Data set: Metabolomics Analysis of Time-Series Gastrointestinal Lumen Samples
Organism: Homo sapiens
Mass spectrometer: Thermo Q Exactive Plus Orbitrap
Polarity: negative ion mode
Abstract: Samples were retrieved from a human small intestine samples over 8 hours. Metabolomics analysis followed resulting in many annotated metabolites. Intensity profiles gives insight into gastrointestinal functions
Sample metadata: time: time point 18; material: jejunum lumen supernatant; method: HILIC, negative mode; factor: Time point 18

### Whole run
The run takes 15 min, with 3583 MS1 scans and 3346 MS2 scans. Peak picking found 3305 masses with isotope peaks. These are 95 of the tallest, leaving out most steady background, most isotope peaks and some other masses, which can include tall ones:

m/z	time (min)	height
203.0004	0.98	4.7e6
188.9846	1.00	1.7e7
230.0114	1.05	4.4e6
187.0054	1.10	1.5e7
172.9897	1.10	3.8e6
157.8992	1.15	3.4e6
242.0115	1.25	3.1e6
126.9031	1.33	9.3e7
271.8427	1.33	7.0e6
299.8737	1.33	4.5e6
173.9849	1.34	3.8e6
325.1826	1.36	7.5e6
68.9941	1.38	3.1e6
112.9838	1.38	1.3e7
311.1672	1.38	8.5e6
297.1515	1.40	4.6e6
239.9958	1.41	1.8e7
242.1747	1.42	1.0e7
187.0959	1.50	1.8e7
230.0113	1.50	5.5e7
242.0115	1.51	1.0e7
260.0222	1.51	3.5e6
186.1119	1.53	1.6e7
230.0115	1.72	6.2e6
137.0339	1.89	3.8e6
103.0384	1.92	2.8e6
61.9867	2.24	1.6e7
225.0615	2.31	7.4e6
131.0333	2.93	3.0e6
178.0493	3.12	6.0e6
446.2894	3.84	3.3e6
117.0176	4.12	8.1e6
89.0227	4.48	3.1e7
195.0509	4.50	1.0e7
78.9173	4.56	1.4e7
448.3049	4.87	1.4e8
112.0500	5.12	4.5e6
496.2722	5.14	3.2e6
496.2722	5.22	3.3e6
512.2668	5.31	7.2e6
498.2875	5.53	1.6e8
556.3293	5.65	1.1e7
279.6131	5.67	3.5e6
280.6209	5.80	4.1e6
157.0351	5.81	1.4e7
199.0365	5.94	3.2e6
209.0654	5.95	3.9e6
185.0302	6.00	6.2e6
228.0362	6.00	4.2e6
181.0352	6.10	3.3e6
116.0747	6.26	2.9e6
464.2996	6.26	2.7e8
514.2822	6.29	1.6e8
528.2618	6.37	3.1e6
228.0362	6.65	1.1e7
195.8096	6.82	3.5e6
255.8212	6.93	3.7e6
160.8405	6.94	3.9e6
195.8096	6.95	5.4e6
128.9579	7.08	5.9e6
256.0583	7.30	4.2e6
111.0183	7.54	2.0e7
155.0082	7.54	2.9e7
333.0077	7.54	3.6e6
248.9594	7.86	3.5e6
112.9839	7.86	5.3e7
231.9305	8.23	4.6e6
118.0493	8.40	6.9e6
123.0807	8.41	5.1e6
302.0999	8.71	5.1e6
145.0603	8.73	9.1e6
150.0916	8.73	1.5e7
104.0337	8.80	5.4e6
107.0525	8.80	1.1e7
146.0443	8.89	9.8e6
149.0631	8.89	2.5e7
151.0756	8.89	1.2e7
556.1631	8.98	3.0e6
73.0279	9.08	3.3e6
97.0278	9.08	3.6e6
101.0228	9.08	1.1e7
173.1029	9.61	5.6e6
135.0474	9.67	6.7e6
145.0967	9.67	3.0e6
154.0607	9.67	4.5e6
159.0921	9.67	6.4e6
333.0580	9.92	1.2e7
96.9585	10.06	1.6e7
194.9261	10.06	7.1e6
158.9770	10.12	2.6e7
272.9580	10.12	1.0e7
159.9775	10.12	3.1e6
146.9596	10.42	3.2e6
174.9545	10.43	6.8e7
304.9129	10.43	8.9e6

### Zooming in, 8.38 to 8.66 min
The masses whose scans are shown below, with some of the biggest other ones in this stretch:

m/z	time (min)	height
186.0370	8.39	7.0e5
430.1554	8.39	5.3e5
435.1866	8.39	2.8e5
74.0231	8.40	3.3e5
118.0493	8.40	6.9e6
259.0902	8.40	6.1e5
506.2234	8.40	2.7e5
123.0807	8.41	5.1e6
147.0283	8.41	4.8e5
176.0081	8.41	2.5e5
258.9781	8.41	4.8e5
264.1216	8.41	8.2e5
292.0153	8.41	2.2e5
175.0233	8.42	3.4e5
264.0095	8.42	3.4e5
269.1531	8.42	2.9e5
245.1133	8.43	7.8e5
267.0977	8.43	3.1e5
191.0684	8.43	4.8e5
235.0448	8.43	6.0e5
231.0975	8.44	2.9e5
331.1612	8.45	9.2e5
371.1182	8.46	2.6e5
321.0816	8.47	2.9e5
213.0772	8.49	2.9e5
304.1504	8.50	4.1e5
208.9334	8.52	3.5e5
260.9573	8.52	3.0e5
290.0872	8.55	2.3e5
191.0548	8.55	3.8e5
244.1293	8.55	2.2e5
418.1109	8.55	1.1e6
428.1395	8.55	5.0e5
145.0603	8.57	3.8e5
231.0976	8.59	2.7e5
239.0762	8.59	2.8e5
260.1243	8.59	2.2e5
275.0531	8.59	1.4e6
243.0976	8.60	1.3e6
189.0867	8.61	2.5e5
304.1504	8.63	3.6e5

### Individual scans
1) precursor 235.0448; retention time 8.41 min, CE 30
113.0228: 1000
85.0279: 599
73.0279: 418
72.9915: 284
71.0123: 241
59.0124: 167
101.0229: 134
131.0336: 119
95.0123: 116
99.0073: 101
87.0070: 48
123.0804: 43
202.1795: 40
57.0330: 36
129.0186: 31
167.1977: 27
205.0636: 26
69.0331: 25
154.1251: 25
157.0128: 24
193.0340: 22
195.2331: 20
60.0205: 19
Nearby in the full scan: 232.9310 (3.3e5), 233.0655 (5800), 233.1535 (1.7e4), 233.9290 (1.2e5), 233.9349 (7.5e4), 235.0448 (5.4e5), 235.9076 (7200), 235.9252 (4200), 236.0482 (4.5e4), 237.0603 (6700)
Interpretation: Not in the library, but it fragments like 2,3,4,5-tetrahydroxy-6-oxohexanoic acid (O=CC(O)C(O)C(O)C(O)C(=O)O) offset by +42.0106 = +C2H2O. 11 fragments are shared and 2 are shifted. Likely C8H12O8, observed as [M-H]-. Suggests an acetyl group added. The scaffold is a hypothesis.
Peak assignments:
57.0330 = C3H5O-
59.0124 = C2H3O2-
71.0123 = C3H3O2-
72.9915 = C2HO3-
73.0279 = C3H5O2-
85.0279 = C4H5O2-
87.0070 = C3H3O3-
95.0123 = C5H3O2-
99.0073 = C4H3O3-
101.0229 = C4H5O3-
113.0228 = C5H5O3-
131.0336 = C5H7O4-
157.0128 = C6H5O5- loss of C2H6O3
193.0340 = C6H9O7- loss of C2H2O

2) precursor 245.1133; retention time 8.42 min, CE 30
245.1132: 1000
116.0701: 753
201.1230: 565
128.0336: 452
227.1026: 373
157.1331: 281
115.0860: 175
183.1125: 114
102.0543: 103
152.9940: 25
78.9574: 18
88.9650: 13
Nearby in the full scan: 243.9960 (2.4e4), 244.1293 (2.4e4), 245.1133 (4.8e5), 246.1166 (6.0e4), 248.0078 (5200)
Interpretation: [M-H]- of Val-Glu (C10H18N2O5); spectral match. CC(C)C(N)C(=O)NC(CCC(=O)O)C(=O)O Stereochemistry is not determined. Belongs to Carboxylic acids and derivatives.
Peak assignments:
102.0543 = C4H8NO2-
115.0860 = C5H11N2O-
116.0701 = C5H10NO2-
128.0336 = C5H6NO3-
157.1331 = C8H17N2O- loss of C2O4
183.1125 = C9H15N2O2- loss of CH2O3
201.1230 = C9H17N2O3- loss of CO2
227.1026 = C10H15N2O4- loss of H2O
245.1132 = C10H17N2O5- (precursor)

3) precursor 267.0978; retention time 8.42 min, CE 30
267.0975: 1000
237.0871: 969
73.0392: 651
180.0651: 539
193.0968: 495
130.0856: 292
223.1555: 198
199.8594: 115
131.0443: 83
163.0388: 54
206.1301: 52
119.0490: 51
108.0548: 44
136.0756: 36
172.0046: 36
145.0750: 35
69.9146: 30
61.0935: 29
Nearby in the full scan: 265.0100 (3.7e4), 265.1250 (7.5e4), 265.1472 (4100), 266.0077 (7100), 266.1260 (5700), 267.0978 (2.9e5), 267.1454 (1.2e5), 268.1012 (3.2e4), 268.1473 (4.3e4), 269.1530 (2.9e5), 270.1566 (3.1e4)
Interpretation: Level 2: Ser-Tyr | C12H16N2O5 | [M-H]- | NC(CO)C(=O)NC(Cc1ccc(O)cc1)C(=O)O Isomers are not excluded. (Organic acids and derivatives > Carboxylic acids and derivatives).
Peak assignments:
73.0392 = C2H5N2O-
119.0490 = C8H7O-
131.0443 = C4H7N2O3-
136.0756 = C8H10NO-
163.0388 = C9H7O3-
180.0651 = C9H10NO3- loss of C3H5NO2
193.0968 = C10H13N2O2- loss of C2H2O3
237.0871 = C11H13N2O4- loss of CH2O
267.0975 = C12H15N2O5- (precursor)

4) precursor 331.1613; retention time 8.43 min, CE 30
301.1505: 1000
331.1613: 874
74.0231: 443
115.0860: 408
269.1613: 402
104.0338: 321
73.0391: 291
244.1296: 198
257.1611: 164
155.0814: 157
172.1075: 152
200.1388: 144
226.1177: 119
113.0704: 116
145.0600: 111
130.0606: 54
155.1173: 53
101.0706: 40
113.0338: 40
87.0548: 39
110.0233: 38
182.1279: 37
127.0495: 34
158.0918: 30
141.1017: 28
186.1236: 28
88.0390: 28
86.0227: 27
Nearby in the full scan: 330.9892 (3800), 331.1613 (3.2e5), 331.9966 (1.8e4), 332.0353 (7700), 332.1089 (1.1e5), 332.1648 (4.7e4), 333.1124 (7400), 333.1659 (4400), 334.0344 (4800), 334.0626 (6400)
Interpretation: C13H23N4O6-; most likely C13H24N4O6 as [M-H]-. No structure assigned. Estimated probability 0.94. Likely class: Polypeptides.
Ranked candidates for C13H24N4O6 [M-H]-:
0.22 CC(NC(=O)CNC(=O)C(N)C(C)C)C(=O)NC(CO)C(=O)O (in silico)
0.78 other
Peak assignments:
73.0391 = C2H5N2O-
74.0231 = C2H4NO2-
101.0706 = C4H9N2O-
104.0338 = C3H6NO3-
113.0338 = C4H5N2O2-
113.0704 = C5H9N2O-
115.0860 = C5H11N2O-
130.0606 = C4H8N3O2-
145.0600 = C5H9N2O3-
155.0814 = C7H11N2O2-
155.1173 = C8H15N2O-
172.1075 = C7H14N3O2-
200.1388 = C9H18N3O2-
226.1177 = C10H16N3O3-
301.1505 = C12H21N4O5- loss of CH2O
331.1613 = C13H23N4O6- (precursor)

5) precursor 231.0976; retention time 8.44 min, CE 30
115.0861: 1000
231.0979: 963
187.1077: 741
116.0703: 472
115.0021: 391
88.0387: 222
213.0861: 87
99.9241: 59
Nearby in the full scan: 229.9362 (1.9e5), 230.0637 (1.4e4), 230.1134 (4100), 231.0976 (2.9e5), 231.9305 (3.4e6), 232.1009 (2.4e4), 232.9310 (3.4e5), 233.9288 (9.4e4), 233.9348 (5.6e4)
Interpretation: Ion formula C9H15N2O5-; adduct and structure open. Estimated probability 1.00. Likely class: Carboxylic acids and derivatives.
Peak assignments:
88.0387 = C3H6NO2-
115.0021 = C4H3O4-
115.0861 = C5H11N2O-
116.0703 = C5H10NO2-
187.1077 = C8H15N2O3- loss of CO2
213.0861 = C9H13N2O4- loss of H2O
231.0979 = C9H15N2O5- (precursor)

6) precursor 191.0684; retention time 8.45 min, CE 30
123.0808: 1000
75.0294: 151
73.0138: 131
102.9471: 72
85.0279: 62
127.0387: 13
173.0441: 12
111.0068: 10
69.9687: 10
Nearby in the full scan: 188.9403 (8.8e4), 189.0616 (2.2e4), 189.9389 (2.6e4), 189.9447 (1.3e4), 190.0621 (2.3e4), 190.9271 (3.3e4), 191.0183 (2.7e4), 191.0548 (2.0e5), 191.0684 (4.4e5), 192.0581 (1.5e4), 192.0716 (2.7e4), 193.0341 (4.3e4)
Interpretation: Best ion formula, uncertain: C9H12NaO3-. Another ion of the same compound would help confirm this. Estimated probability 0.73.
Peak assignments:
85.0279 = C4H5O2-
123.0808 = C8H11O- loss of CHNaO2

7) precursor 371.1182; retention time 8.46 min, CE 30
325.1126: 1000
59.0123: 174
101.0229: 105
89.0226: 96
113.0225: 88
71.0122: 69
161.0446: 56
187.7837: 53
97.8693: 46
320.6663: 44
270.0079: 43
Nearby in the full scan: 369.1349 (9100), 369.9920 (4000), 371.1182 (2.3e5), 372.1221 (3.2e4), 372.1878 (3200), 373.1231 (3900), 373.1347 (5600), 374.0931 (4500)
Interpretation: Ion formula C13H23O12-; adduct and structure open. Estimated probability 1.00. Likely class: Organooxygen compounds.
Peak assignments:
59.0123 = C2H3O2-
71.0122 = C3H3O2-
89.0226 = C3H5O3-
101.0229 = C4H5O3-
113.0225 = C5H5O3-
161.0446 = C6H9O5-
325.1126 = C12H21O10- loss of CH2O2

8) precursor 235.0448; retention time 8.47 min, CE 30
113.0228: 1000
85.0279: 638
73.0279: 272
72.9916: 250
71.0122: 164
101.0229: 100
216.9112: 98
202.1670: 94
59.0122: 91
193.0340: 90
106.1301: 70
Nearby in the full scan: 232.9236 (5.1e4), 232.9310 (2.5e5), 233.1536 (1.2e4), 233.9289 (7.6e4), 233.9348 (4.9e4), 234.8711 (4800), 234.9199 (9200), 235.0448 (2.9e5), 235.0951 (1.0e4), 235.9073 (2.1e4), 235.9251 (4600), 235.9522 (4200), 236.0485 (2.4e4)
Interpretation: C8H11O8-; most likely C8H12O8 as [M-H]-. No structure assigned. Estimated probability 0.96. Likely class: Organooxygen compounds.
Ranked candidates for C8H12O8 [M-H]-:
0.12 3-acetyloxy-2,4,5-trihydroxy-6-oxohexanoic acid, CC(=O)OC(C(O)C(=O)O)C(O)C(O)C=O
0.06 6-acetyloxy-glucuronic acid, CC(=O)OC1OC(C(=O)O)C(O)C(O)C1O
0.05 3-acetyloxy-4,5,6-trihydroxyoxane-2-carboxylic acid, CC(=O)OC1C(C(=O)O)OC(O)C(O)C1O (in silico)
0.77 other
Peak assignments:
59.0122 = C2H3O2-
71.0122 = C3H3O2-
72.9916 = C2HO3-
73.0279 = C3H5O2-
85.0279 = C4H5O2-
101.0229 = C4H5O3-
113.0228 = C5H5O3-
193.0340 = C6H9O7- loss of C2H2O

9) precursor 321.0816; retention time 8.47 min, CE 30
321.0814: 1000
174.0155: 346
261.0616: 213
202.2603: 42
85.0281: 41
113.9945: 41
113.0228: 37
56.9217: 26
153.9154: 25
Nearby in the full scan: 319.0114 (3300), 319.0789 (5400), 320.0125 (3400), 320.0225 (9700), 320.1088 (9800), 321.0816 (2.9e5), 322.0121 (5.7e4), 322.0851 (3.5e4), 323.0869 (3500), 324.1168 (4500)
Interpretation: Ion formula C12H17O10-; adduct and structure open. Estimated probability 0.98.
Peak assignments:
85.0281 = C4H5O2-
113.0228 = C5H5O3-
113.9945 = C4H2O4-•
174.0155 = C6H6O6-•
321.0814 = C12H17O10- (precursor)

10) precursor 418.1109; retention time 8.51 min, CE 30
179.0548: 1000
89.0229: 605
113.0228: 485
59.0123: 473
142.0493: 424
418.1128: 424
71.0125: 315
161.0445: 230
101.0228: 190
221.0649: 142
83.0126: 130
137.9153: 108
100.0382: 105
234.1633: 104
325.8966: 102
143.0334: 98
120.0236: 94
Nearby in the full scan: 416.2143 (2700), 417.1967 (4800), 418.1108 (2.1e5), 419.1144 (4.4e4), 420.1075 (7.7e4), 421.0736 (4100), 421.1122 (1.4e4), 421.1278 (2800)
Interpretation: Formula C14H25NO11, ion [M+Cl]-. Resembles Gal.beta.1-4GlcNAc (CC(=O)NC1C(O)OC(CO)C(OC2OC(CO)C(O)C(O)C2O)C1O) but not peak for peak; possibly an isomer. Compound class: Organic oxygen compounds / Organooxygen compounds.
Peak assignments:
59.0123 = C2H3O2-
71.0125 = C3H3O2-
89.0229 = C3H5O3-
101.0228 = C4H5O3-
113.0228 = C5H5O3-
143.0334 = C6H7O4-
161.0445 = C6H9O5-
179.0548 = C6H11O6-
221.0649 = C8H13O7-

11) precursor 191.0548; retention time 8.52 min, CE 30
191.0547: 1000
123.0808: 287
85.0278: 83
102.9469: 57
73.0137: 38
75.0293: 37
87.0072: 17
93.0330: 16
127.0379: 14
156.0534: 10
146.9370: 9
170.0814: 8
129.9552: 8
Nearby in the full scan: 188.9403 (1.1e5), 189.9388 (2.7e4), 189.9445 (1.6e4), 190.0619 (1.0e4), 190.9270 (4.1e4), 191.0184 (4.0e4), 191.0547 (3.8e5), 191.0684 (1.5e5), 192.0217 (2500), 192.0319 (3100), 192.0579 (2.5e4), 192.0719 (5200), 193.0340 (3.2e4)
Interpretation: Ion formula C7H11O6-; adduct and structure open.

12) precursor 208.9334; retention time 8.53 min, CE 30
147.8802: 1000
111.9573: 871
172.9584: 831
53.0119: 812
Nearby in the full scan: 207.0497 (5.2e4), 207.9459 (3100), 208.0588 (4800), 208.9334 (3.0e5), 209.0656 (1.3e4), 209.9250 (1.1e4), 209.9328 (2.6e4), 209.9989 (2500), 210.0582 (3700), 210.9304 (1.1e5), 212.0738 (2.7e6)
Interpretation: Reads as inorganic or metal-containing ion. Estimated probability 0.65.

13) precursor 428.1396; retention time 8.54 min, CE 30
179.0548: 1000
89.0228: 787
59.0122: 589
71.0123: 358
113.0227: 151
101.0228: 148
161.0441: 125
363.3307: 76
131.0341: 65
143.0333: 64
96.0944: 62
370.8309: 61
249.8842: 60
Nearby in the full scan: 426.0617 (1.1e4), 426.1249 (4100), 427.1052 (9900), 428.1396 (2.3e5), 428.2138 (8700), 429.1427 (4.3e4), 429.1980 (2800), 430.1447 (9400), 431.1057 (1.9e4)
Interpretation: Comes out with scan 10, and the two masses fit one molecule, C14H25NO11, as [M+Cl]- there and [M+HCOO]- here. Level 2: Gal.beta.1-4GlcNAc | C14H25NO11 | [M+HCOO]- | CC(=O)NC1C(O)OC(CO)C(OC2OC(CO)C(O)C(O)C2O)C1O Stereochemistry is not determined. Belongs to Organooxygen compounds.
Peak assignments:
59.0122 = C2H3O2-
71.0123 = C3H3O2-
89.0228 = C3H5O3-
101.0228 = C4H5O3-
113.0227 = C5H5O3-
131.0341 = C5H7O4-
143.0333 = C6H7O4-
161.0441 = C6H9O5-
179.0548 = C6H11O6-

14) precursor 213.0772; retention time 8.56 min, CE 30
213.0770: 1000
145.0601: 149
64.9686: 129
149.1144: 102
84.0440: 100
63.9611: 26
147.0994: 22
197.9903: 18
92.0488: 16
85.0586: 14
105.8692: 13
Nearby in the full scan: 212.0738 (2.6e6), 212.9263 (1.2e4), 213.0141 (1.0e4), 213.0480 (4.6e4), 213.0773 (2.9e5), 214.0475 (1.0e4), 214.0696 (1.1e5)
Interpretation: By mass alone: 84.0440 C4H6NO-. No confident formula. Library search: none.

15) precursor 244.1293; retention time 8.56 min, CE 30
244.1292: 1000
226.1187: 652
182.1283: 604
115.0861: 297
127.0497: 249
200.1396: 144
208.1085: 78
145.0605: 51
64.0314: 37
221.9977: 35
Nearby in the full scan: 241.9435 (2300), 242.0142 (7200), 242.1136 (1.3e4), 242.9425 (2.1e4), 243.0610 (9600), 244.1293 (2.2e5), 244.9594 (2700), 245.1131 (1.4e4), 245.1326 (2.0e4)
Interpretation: Tentatively H-Val-Gln-OH, CC(C)C(N)C(=O)NC(CCC(N)=O)C(=O)O or a related isomer (C10H19N3O4, [M-H]-). Estimated probability 0.68. Likely class: Carboxylic acids and derivatives.
Peak assignments:
115.0861 = C5H11N2O-
127.0497 = C5H7N2O2-
145.0605 = C5H9N2O3- loss of C5H9NO
182.1283 = C9H16N3O- loss of CH2O3
200.1396 = C9H18N3O2- loss of CO2
226.1187 = C10H16N3O3- loss of H2O
244.1292 = C10H18N3O4- (precursor)

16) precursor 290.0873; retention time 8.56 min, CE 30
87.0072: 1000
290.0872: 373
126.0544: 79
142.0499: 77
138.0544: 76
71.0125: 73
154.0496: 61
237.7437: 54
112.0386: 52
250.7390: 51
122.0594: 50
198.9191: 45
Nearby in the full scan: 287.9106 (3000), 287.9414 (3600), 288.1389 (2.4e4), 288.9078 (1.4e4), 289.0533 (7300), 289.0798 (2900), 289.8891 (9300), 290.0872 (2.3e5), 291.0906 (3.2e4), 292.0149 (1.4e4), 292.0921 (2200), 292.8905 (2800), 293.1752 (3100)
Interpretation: C11H16NO8-; most likely C11H17NO8 as [M-H]-. No structure assigned. Estimated probability 0.94.
Ranked candidates for C11H17NO8 [M-H]-:
0.27 5-N-Acetyl-2-deoxy-2,3-didehydro-neuraminic acid, CC(=O)NC1C(O)C=C(C(=O)O)OC1C(O)C(O)CO
0.15 CC(=O)NC1C2CC(O)(OC1C(O)C(O)CO)C(=O)O2
0.06 CC(=O)NC1C(O)CC2(OC2=O)OC1C(O)C(O)CO
0.03 C=C(OC1C(O)C(CO)OC(O)C1NC(C)=O)C(=O)O
0.49 other
Peak assignments:
71.0125 = C3H3O2-
87.0072 = C3H3O3-
112.0386 = C5H6NO2-
122.0594 = C7H8NO-
126.0544 = C6H8NO2-
138.0544 = C7H8NO2-
142.0499 = C6H8NO3-
154.0496 = C7H8NO3-
290.0872 = C11H16NO8- (precursor)

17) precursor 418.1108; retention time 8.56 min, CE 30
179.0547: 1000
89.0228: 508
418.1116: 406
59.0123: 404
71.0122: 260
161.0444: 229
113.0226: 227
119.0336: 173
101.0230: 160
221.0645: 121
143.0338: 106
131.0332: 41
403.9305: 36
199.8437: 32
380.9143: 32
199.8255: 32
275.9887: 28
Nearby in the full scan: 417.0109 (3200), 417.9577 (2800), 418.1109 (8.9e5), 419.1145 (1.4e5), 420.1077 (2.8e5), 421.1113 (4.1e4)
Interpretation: Appears at about the same time as scan 13, and together they fit one molecule, C14H25NO11, as [M+HCOO]- there and [M+Cl]- here. Level 2: Gal.beta.1-4GlcNAc | C14H25NO11 | [M+Cl]- | CC(=O)NC1C(O)OC(CO)C(OC2OC(CO)C(O)C(O)C2O)C1O No standard was run, so an isomer is possible. Compound class: Organic oxygen compounds > Organooxygen compounds.
Peak assignments:
59.0123 = C2H3O2-
71.0122 = C3H3O2-
89.0228 = C3H5O3-
101.0230 = C4H5O3-
113.0226 = C5H5O3-
119.0336 = C4H7O4-
131.0332 = C5H7O4-
143.0338 = C6H7O4-
161.0444 = C6H9O5-
179.0547 = C6H11O6-
221.0645 = C8H13O7-
418.1116 = C14H25ClNO11- (precursor)

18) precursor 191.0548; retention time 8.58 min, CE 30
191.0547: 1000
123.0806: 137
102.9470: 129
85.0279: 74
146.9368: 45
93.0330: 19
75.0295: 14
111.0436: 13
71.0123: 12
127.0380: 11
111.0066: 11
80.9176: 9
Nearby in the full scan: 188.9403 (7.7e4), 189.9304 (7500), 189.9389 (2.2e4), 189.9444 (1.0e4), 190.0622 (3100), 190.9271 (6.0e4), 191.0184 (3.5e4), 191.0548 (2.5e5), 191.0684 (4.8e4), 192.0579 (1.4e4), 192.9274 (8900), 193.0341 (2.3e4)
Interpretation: Ion formula C7H11O6-; adduct and structure open.

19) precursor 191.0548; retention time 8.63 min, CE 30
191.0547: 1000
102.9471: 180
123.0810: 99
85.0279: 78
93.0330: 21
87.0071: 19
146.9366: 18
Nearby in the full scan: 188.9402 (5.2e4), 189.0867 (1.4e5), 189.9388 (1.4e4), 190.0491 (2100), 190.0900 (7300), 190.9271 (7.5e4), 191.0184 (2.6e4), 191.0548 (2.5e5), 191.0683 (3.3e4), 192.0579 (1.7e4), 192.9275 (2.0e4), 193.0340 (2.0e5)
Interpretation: Ion formula C7H11O6-; adduct and structure open. A better scan would help confirm this.

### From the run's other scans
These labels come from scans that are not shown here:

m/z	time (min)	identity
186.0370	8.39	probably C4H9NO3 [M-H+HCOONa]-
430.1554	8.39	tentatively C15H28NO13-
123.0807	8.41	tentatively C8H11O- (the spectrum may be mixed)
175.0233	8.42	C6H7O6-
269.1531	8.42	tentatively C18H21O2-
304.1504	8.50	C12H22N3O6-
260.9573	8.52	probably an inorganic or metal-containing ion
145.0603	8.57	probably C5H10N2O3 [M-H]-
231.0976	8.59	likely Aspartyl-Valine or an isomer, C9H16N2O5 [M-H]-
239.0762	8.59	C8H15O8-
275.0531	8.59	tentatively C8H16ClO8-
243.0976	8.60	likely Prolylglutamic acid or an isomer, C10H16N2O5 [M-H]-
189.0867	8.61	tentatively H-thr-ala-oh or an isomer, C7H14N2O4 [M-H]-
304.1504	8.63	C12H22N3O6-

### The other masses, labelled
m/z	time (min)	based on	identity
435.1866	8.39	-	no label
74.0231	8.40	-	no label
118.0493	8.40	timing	probably [M-H]- of the molecule that gives 186.0370 (C4H9NO3)
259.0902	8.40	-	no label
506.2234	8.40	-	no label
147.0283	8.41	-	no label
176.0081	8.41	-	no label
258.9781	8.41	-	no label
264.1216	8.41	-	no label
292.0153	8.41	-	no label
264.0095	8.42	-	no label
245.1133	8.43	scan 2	putatively Val-Glu, C10H18N2O5 [M-H]-
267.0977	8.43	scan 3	putatively Ser-Tyr, C12H16N2O5 [M-H]-
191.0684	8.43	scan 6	tentatively C9H12NaO3-
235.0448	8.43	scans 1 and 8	probably C8H12O8 [M-H]-
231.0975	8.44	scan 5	C9H15N2O5-
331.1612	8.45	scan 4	probably C13H24N4O6 [M-H]-
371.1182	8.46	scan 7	C13H23O12-
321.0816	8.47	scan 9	C12H17O10-
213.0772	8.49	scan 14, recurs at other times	no label (perhaps background, or a peak's tail)
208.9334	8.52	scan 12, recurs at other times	probably an inorganic or metal-containing ion (perhaps background, or a peak's tail)
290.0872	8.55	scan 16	probably C11H17NO8 [M-H]-
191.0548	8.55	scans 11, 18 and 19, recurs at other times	probably C7H11O6- (perhaps background, or a peak's tail)
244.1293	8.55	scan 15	tentatively H-Val-Gln-OH or an isomer, C10H19N3O4 [M-H]-
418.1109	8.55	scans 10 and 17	putatively Gal.beta.1-4GlcNAc or an isomer, C14H25NO11 [M+Cl]-
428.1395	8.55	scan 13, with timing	probably [M+HCOO]- of the molecule that gives 418.1109 (putatively Gal.beta.1-4GlcNAc or an isomer)
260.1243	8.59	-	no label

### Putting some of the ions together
- At 8.39 min, 2 masses probably come from one molecule, C4H9NO3: 186.0370 [M-H+HCOONa]- and 118.0493 [M-H]-.
- At 8.55 min, 2 masses probably come from one molecule, putatively Gal.beta.1-4GlcNAc or an isomer (C14H25NO11): 418.1109 [M+Cl]- and 428.1395 [M+HCOO]-.